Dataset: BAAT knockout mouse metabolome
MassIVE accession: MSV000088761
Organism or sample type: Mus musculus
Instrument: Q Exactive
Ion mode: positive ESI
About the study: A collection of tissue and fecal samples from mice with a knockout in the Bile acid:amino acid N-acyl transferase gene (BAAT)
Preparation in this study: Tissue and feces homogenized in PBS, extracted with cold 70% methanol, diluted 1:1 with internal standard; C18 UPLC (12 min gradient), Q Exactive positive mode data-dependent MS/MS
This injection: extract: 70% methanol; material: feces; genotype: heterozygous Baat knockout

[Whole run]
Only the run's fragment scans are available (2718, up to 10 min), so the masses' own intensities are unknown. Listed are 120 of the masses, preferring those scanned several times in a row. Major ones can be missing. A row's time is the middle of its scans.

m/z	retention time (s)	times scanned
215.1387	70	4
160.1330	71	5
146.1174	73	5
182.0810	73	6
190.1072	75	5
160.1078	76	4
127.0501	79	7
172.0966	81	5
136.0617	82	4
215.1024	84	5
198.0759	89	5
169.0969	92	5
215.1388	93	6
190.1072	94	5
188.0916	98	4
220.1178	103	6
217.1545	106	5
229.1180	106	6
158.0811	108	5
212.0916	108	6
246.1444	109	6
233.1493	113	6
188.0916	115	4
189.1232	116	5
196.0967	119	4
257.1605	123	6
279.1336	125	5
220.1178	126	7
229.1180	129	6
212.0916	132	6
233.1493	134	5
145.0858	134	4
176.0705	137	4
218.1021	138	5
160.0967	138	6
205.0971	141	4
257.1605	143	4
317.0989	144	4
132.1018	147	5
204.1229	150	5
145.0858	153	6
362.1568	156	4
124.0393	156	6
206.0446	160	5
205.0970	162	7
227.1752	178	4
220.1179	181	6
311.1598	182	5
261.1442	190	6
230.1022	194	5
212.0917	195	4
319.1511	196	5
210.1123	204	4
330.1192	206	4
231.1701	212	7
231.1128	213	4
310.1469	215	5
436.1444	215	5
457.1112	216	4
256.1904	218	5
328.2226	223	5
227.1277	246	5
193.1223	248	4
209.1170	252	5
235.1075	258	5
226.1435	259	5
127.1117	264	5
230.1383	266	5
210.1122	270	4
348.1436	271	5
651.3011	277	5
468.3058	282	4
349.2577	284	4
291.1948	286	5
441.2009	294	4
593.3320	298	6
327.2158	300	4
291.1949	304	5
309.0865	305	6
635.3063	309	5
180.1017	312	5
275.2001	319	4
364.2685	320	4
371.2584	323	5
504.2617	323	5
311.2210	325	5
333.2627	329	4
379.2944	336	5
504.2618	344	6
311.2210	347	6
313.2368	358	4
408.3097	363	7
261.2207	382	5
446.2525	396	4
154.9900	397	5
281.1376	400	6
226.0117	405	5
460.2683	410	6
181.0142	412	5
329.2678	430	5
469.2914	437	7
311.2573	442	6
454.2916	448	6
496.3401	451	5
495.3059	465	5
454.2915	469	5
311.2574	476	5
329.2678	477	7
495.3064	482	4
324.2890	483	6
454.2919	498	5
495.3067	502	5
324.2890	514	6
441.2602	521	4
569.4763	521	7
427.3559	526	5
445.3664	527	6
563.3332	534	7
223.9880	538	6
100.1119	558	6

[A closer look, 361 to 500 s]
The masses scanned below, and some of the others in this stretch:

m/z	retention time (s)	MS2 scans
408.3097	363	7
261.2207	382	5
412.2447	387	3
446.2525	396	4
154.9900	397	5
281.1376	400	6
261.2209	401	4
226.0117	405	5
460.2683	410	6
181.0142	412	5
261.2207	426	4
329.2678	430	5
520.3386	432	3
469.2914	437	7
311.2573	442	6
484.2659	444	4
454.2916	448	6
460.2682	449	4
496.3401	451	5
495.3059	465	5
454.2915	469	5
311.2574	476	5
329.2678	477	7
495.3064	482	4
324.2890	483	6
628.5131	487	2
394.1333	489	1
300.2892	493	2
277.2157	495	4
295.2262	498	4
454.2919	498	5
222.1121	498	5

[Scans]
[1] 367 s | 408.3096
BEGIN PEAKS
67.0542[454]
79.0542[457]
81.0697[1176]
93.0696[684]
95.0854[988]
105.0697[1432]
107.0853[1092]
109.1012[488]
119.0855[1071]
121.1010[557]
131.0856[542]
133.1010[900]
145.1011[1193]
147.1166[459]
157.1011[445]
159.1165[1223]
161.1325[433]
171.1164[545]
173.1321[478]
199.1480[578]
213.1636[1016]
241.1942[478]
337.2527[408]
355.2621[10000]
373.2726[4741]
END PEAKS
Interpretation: Ion formula C24H42NO4+; adduct and structure open. Class: Steroids and steroid derivatives.
Assigned peaks: m/z 67.0542 C5H7+; m/z 79.0542 C6H7+; m/z 81.0697 C6H9+; m/z 93.0696 C7H9+; m/z 95.0854 C7H11+; m/z 105.0697 C8H9+; m/z 107.0853 C8H11+; m/z 109.1012 C8H13+; m/z 119.0855 C9H11+; m/z 121.1010 C9H13+; m/z 131.0856 C10H11+; m/z 133.1010 C10H13+; m/z 145.1011 C11H13+; m/z 147.1166 C11H15+; m/z 157.1011 C12H13+; m/z 159.1165 C12H15+; m/z 161.1325 C12H17+; m/z 171.1164 C13H15+; m/z 173.1321 C13H17+; m/z 199.1480 C15H19+; m/z 213.1636 C16H21+; m/z 337.2527 C24H33O+; m/z 355.2621 C24H35O2+ (2 H2O + NH3 lost); m/z 373.2726 C24H37O3+ (H2O + NH3 lost)
Structure candidates for C24H38O4 [M+NH4]+, most likely first: Apocholic acid, CC(CCC(=O)O)C1CCC2=C3CCC4CC(O)CCC4(C)C3CC(O)C21C 37%; 7alpha-hydroxy-3-oxo-5beta-cholan-24-oate, CC(CCC(=O)O)C1CCC2C3C(O)CC4CC(=O)CCC4(C)C3CCC12C 7%; not listed 56%

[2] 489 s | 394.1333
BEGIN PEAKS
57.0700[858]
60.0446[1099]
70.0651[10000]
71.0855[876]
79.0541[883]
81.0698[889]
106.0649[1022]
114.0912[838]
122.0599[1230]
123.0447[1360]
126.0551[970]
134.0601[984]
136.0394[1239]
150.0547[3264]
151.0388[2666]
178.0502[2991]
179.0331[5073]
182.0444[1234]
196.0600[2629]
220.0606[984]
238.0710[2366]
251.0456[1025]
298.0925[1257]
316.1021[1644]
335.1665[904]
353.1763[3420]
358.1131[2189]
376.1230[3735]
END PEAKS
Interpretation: C15H24NO11+; most likely C15H23NO11 as [M+H]+. No structure assigned.
Assigned peaks: m/z 57.0700 C4H9+; m/z 60.0446 C2H6NO+; m/z 70.0651 C4H8N+; m/z 71.0855 C5H11+; m/z 79.0541 C6H7+; m/z 81.0698 C6H9+; m/z 106.0649 C7H8N+; m/z 114.0912 C6H12NO+; m/z 122.0599 C7H8NO+; m/z 123.0447 C7H7O2+; m/z 126.0551 C6H8NO2+; m/z 134.0601 C8H8NO+; m/z 136.0394 C7H6NO2+; m/z 150.0547 C8H8NO2+; m/z 151.0388 C8H7O3+; m/z 178.0502 C9H8NO3+; m/z 179.0331 C9H7O4+; m/z 182.0444 C8H8NO4+; m/z 196.0600 C9H10NO4+; m/z 298.0925 C13H16NO7+; m/z 316.1021 C13H18NO8+ (C2H6O3 lost); m/z 358.1131 C15H20NO9+ (2 H2O lost); m/z 376.1230 C15H22NO10+ (H2O lost)
Structure candidates for C15H23NO11 [M+H]+, most likely first: CC(=O)NC1C(O)CC(O)(C(=O)O)OC1C(OC(C)=O)C(O)COC(C)=O 43%; CC(=O)NC(C(O)CC(=O)C(=O)O)C(O)C(OC(C)=O)C(O)COC(C)=O 9%; CC(=O)NC1C(O)CC(O)(C(=O)O)OC1C(O)C(COC(C)=O)OC(C)=O 7%; CC(=O)NC1C(C(O)C(O)CO)OC(O)(C(=O)O)C(C(C)=O)(C(C)=O)C1O 4%; not listed 37%

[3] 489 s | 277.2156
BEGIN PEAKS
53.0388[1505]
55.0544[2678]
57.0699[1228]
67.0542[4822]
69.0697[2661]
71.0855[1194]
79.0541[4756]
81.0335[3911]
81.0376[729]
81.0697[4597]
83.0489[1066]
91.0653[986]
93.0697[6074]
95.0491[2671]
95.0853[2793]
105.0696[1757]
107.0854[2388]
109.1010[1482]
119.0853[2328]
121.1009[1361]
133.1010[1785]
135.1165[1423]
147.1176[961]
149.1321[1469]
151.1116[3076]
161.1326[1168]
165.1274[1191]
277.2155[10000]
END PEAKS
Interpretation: Ion formula C18H29O2+; adduct and structure open.
Assigned peaks: m/z 53.0388 C4H5+; m/z 55.0544 C4H7+; m/z 57.0699 C4H9+; m/z 67.0542 C5H7+; m/z 69.0697 C5H9+; m/z 71.0855 C5H11+; m/z 79.0541 C6H7+; m/z 81.0335 C5H5O+; m/z 81.0697 C6H9+; m/z 83.0489 C5H7O+; m/z 93.0697 C7H9+; m/z 95.0491 C6H7O+; m/z 95.0853 C7H11+; m/z 105.0696 C8H9+; m/z 107.0854 C8H11+; m/z 109.1010 C8H13+; m/z 119.0853 C9H11+; m/z 121.1009 C9H13+; m/z 133.1010 C10H13+; m/z 135.1165 C10H15+; m/z 149.1321 C11H17+; m/z 151.1116 C10H15O+; m/z 161.1326 C12H17+; m/z 165.1274 C11H17O+; m/z 277.2155 precursor

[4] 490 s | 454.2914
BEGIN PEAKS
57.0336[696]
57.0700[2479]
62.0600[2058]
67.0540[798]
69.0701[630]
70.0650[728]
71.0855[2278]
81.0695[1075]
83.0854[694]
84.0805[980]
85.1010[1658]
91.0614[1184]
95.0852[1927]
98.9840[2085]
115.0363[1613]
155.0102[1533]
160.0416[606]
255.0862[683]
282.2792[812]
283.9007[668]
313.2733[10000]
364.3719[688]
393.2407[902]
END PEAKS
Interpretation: [M+H]+ of LPE 16:0, C21H44NO7P (rule-based lipid annotation).
Assigned peaks: m/z 57.0336 C3H5O+; m/z 57.0700 C4H9+; m/z 62.0600 C2H8NO+; m/z 67.0540 C5H7+; m/z 69.0701 C5H9+; m/z 70.0650 C4H8N+; m/z 71.0855 C5H11+; m/z 81.0695 C6H9+; m/z 83.0854 C6H11+; m/z 84.0805 C5H10N+; m/z 85.1010 C6H13+; m/z 95.0852 C7H11+; m/z 98.9840 H4O4P+; m/z 155.0102 C3H8O5P+; m/z 282.2792 C18H36NO+; m/z 313.2733 C19H37O3+; m/z 393.2407 C19H38O6P+ (C2H7NO lost)

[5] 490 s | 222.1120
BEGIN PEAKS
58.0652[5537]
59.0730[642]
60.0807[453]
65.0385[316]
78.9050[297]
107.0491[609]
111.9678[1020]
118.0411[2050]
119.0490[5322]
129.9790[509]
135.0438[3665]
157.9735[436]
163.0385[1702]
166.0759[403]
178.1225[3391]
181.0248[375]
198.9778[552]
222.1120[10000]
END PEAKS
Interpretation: Ion formula C12H16NO3+; adduct and structure open.
Assigned peaks: m/z 58.0652 C3H8N+; m/z 60.0807 C3H10N+; m/z 65.0385 C5H5+; m/z 107.0491 C7H7O+; m/z 118.0411 C8H6O+•; m/z 119.0490 C8H7O+; m/z 135.0438 C8H7O2+ (C4H9NO lost); m/z 163.0385 C9H7O3+ (C3H9N lost); m/z 178.1225 C11H16NO+ (CO2 lost); m/z 222.1120 precursor

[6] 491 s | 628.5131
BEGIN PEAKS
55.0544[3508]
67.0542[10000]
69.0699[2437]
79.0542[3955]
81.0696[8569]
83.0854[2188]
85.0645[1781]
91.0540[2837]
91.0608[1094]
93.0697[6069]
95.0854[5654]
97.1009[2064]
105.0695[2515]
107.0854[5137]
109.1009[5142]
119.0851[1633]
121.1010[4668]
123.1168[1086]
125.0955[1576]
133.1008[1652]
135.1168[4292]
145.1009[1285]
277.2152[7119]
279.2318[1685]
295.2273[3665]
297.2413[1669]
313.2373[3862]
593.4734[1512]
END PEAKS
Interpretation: C36H70NO7+; most likely C36H66O7 as [M+NH4]+. No structure assigned.
Assigned peaks: m/z 55.0544 C4H7+; m/z 67.0542 C5H7+; m/z 69.0699 C5H9+; m/z 79.0542 C6H7+; m/z 81.0696 C6H9+; m/z 83.0854 C6H11+; m/z 85.0645 C5H9O+; m/z 91.0540 C7H7+; m/z 93.0697 C7H9+; m/z 95.0854 C7H11+; m/z 97.1009 C7H13+; m/z 105.0695 C8H9+; m/z 107.0854 C8H11+; m/z 109.1009 C8H13+; m/z 119.0851 C9H11+; m/z 121.1010 C9H13+; m/z 123.1168 C9H15+; m/z 125.0955 C8H13O+; m/z 133.1008 C10H13+; m/z 135.1168 C10H15+; m/z 145.1009 C11H13+; m/z 277.2152 C18H29O2+; m/z 279.2318 C18H31O2+; m/z 295.2273 C18H31O3+; m/z 297.2413 C18H33O3+; m/z 313.2373 C18H33O4+
Structure candidates for C36H66O7 [M+NH4]+, most likely first: CCCCCC=CCC(O)C(O)CCCCCCCC(=O)OC(CCCCCCCC(=O)O)C(O)CC=CCCCCC (in silico) 7%; CCCCCC=CCC(O)C(O)CCCCCCCC(=O)OC(CC=CCCCCC)C(O)CCCCCCCC(=O)O (in silico) 6%; not listed 87%

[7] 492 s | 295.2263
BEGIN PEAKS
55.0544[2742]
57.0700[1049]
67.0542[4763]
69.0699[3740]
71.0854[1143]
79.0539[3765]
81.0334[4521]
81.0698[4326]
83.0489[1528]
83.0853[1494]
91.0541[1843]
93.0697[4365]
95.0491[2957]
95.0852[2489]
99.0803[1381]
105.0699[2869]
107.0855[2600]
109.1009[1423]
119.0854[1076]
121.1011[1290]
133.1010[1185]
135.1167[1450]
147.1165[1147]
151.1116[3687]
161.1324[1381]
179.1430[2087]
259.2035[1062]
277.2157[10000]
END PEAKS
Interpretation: Ion formula C18H31O3+; adduct and structure open.
Assigned peaks: m/z 55.0544 C4H7+; m/z 57.0700 C4H9+; m/z 67.0542 C5H7+; m/z 69.0699 C5H9+; m/z 71.0854 C5H11+; m/z 79.0539 C6H7+; m/z 81.0334 C5H5O+; m/z 81.0698 C6H9+; m/z 83.0489 C5H7O+; m/z 83.0853 C6H11+; m/z 91.0541 C7H7+; m/z 93.0697 C7H9+; m/z 95.0491 C6H7O+; m/z 95.0852 C7H11+; m/z 99.0803 C6H11O+; m/z 105.0699 C8H9+; m/z 107.0855 C8H11+; m/z 109.1009 C8H13+; m/z 119.0854 C9H11+; m/z 121.1011 C9H13+; m/z 133.1010 C10H13+; m/z 135.1167 C10H15+; m/z 147.1165 C11H15+; m/z 151.1116 C10H15O+; m/z 161.1324 C12H17+; m/z 179.1430 C12H19O+; m/z 277.2157 C18H29O2+ (H2O lost)

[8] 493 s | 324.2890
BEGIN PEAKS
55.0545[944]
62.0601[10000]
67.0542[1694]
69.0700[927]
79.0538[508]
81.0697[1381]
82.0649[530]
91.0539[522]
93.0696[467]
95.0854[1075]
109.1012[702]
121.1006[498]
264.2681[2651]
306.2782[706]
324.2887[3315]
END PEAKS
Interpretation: Level 3: NAE 18:2 | C20H37NO2 | [M+H]+. The chain is known only by its carbons and double bonds.
Assigned peaks: m/z 55.0545 C4H7+; m/z 62.0601 C2H8NO+; m/z 67.0542 C5H7+; m/z 69.0700 C5H9+; m/z 79.0538 C6H7+; m/z 81.0697 C6H9+; m/z 82.0649 C5H8N+; m/z 91.0539 C7H7+; m/z 93.0696 C7H9+; m/z 95.0854 C7H11+; m/z 109.1012 C8H13+; m/z 121.1006 C9H13+; m/z 264.2681 C18H34N+ (C2H4O2 lost); m/z 306.2782 C20H36NO+ (H2O lost); m/z 324.2887 precursor

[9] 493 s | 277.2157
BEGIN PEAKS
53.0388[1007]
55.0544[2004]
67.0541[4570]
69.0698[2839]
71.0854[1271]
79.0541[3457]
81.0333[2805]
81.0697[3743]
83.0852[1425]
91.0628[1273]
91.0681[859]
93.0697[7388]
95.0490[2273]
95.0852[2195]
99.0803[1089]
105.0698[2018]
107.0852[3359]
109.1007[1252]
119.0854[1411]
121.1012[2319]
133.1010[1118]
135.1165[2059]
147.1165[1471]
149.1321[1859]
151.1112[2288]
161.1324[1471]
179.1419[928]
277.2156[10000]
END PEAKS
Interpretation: Ion formula C18H29O2+; adduct and structure open.
Assigned peaks: m/z 53.0388 C4H5+; m/z 55.0544 C4H7+; m/z 67.0541 C5H7+; m/z 69.0698 C5H9+; m/z 71.0854 C5H11+; m/z 79.0541 C6H7+; m/z 81.0333 C5H5O+; m/z 81.0697 C6H9+; m/z 83.0852 C6H11+; m/z 93.0697 C7H9+; m/z 95.0490 C6H7O+; m/z 95.0852 C7H11+; m/z 99.0803 C6H11O+; m/z 105.0698 C8H9+; m/z 107.0852 C8H11+; m/z 109.1007 C8H13+; m/z 119.0854 C9H11+; m/z 121.1012 C9H13+; m/z 133.1010 C10H13+; m/z 135.1165 C10H15+; m/z 147.1165 C11H15+; m/z 149.1321 C11H17+; m/z 151.1112 C10H15O+; m/z 161.1324 C12H17+; m/z 179.1419 C12H19O+ (C6H10O lost); m/z 277.2156 precursor

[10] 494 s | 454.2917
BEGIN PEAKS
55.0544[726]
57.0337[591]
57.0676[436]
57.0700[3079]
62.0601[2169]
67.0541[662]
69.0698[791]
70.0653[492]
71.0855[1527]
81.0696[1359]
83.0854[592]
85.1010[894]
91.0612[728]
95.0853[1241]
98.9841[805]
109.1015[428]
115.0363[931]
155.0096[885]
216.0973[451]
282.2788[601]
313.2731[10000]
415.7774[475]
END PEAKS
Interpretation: LPE 16:0, C21H44NO7P, [M+H]+; lysophosphatidylethanolamine by its class-specific fragments.
Assigned peaks: m/z 55.0544 C4H7+; m/z 57.0337 C3H5O+; m/z 57.0700 C4H9+; m/z 62.0601 C2H8NO+; m/z 67.0541 C5H7+; m/z 69.0698 C5H9+; m/z 70.0653 C4H8N+; m/z 71.0855 C5H11+; m/z 81.0696 C6H9+; m/z 83.0854 C6H11+; m/z 85.1010 C6H13+; m/z 95.0853 C7H11+; m/z 98.9841 H4O4P+; m/z 109.1015 C8H13+; m/z 155.0096 C3H8O5P+; m/z 282.2788 C18H36NO+; m/z 313.2731 C19H37O3+

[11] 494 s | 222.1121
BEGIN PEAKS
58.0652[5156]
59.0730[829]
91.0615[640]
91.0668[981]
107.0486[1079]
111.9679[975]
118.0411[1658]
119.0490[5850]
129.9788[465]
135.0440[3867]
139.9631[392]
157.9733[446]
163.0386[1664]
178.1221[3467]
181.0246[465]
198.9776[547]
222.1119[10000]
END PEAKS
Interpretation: Ion formula C12H16NO3+; adduct and structure open. Possibly formed in the source.
Assigned peaks: m/z 58.0652 C3H8N+; m/z 107.0486 C7H7O+; m/z 118.0411 C8H6O+•; m/z 119.0490 C8H7O+; m/z 135.0440 C8H7O2+ (C4H9NO lost); m/z 163.0386 C9H7O3+ (C3H9N lost); m/z 178.1221 C11H16NO+ (CO2 lost); m/z 222.1119 precursor

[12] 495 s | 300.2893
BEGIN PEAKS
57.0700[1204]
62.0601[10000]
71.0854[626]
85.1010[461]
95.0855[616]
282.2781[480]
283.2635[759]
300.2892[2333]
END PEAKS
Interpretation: Palmitoylethanolamide, C18H37NO2, [M+H]+, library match (level 2). SMILES CCCCCCCCCCCCCCCC(=O)NCCO Branching and double-bond position are not determined by this spectrum.
Assigned peaks: m/z 57.0700 C4H9+; m/z 62.0601 C2H8NO+; m/z 71.0854 C5H11+; m/z 85.1010 C6H13+; m/z 95.0855 C7H11+; m/z 282.2781 C18H36NO+ (H2O lost); m/z 283.2635 C18H35O2+ (NH3 lost); m/z 300.2892 precursor

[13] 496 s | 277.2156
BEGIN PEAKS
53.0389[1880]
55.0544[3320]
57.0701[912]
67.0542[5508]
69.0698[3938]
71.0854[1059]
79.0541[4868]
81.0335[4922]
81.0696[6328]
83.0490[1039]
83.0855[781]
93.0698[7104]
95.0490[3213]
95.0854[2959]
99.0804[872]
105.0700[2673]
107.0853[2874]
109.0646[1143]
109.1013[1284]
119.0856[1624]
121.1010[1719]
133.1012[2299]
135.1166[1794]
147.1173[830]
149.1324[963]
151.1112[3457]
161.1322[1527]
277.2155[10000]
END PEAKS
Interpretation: Ion formula C18H29O2+; adduct and structure open.
Assigned peaks: m/z 53.0389 C4H5+; m/z 55.0544 C4H7+; m/z 57.0701 C4H9+; m/z 67.0542 C5H7+; m/z 69.0698 C5H9+; m/z 71.0854 C5H11+; m/z 79.0541 C6H7+; m/z 81.0335 C5H5O+; m/z 81.0696 C6H9+; m/z 83.0490 C5H7O+; m/z 83.0855 C6H11+; m/z 93.0698 C7H9+; m/z 95.0490 C6H7O+; m/z 95.0854 C7H11+; m/z 99.0804 C6H11O+; m/z 105.0700 C8H9+; m/z 107.0853 C8H11+; m/z 109.0646 C7H9O+; m/z 109.1013 C8H13+; m/z 119.0856 C9H11+; m/z 121.1010 C9H13+; m/z 133.1012 C10H13+; m/z 135.1166 C10H15+; m/z 147.1173 C11H15+; m/z 149.1324 C11H17+; m/z 151.1112 C10H15O+; m/z 161.1322 C12H17+; m/z 277.2155 precursor

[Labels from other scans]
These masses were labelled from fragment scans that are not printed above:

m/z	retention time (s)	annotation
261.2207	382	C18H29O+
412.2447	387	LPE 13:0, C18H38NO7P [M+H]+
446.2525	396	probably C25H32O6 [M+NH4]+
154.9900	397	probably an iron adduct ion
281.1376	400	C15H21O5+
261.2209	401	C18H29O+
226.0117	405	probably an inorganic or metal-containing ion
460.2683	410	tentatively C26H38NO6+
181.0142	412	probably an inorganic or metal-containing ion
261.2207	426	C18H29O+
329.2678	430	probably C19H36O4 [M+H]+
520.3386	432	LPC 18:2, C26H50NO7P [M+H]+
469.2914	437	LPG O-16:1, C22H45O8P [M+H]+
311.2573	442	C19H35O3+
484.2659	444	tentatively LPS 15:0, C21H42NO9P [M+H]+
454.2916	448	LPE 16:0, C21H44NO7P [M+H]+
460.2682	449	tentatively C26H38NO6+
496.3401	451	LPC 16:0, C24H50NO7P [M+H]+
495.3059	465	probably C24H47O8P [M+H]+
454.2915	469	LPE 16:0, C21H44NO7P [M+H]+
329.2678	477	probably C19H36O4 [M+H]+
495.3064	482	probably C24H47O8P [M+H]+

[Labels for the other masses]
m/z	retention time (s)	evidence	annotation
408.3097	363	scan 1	C24H42NO4+
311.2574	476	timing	probably [M+H-H2O]+ of the molecule that gives 329.2678 (C19H36O4)
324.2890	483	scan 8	NAE 18:2, C20H37NO2 [M+H]+
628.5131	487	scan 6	probably C36H66O7 [M+NH4]+
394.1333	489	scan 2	probably C15H23NO11 [M+H]+
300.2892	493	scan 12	putatively Palmitoylethanolamide or an isomer, C18H37NO2 [M+H]+
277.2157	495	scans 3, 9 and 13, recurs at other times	C18H29O2+ (perhaps background, or a peak's tail)
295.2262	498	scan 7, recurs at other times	C18H31O3+ (perhaps background, or a peak's tail)
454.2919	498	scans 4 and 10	LPE 16:0, C21H44NO7P [M+H]+
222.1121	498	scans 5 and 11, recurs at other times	C12H16NO3+ (perhaps background, or a peak's tail)

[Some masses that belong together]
- At 477 s, 2 masses probably come from one molecule, C19H36O4: 329.2678 [M+H]+ and 311.2574 [M+H-H2O]+.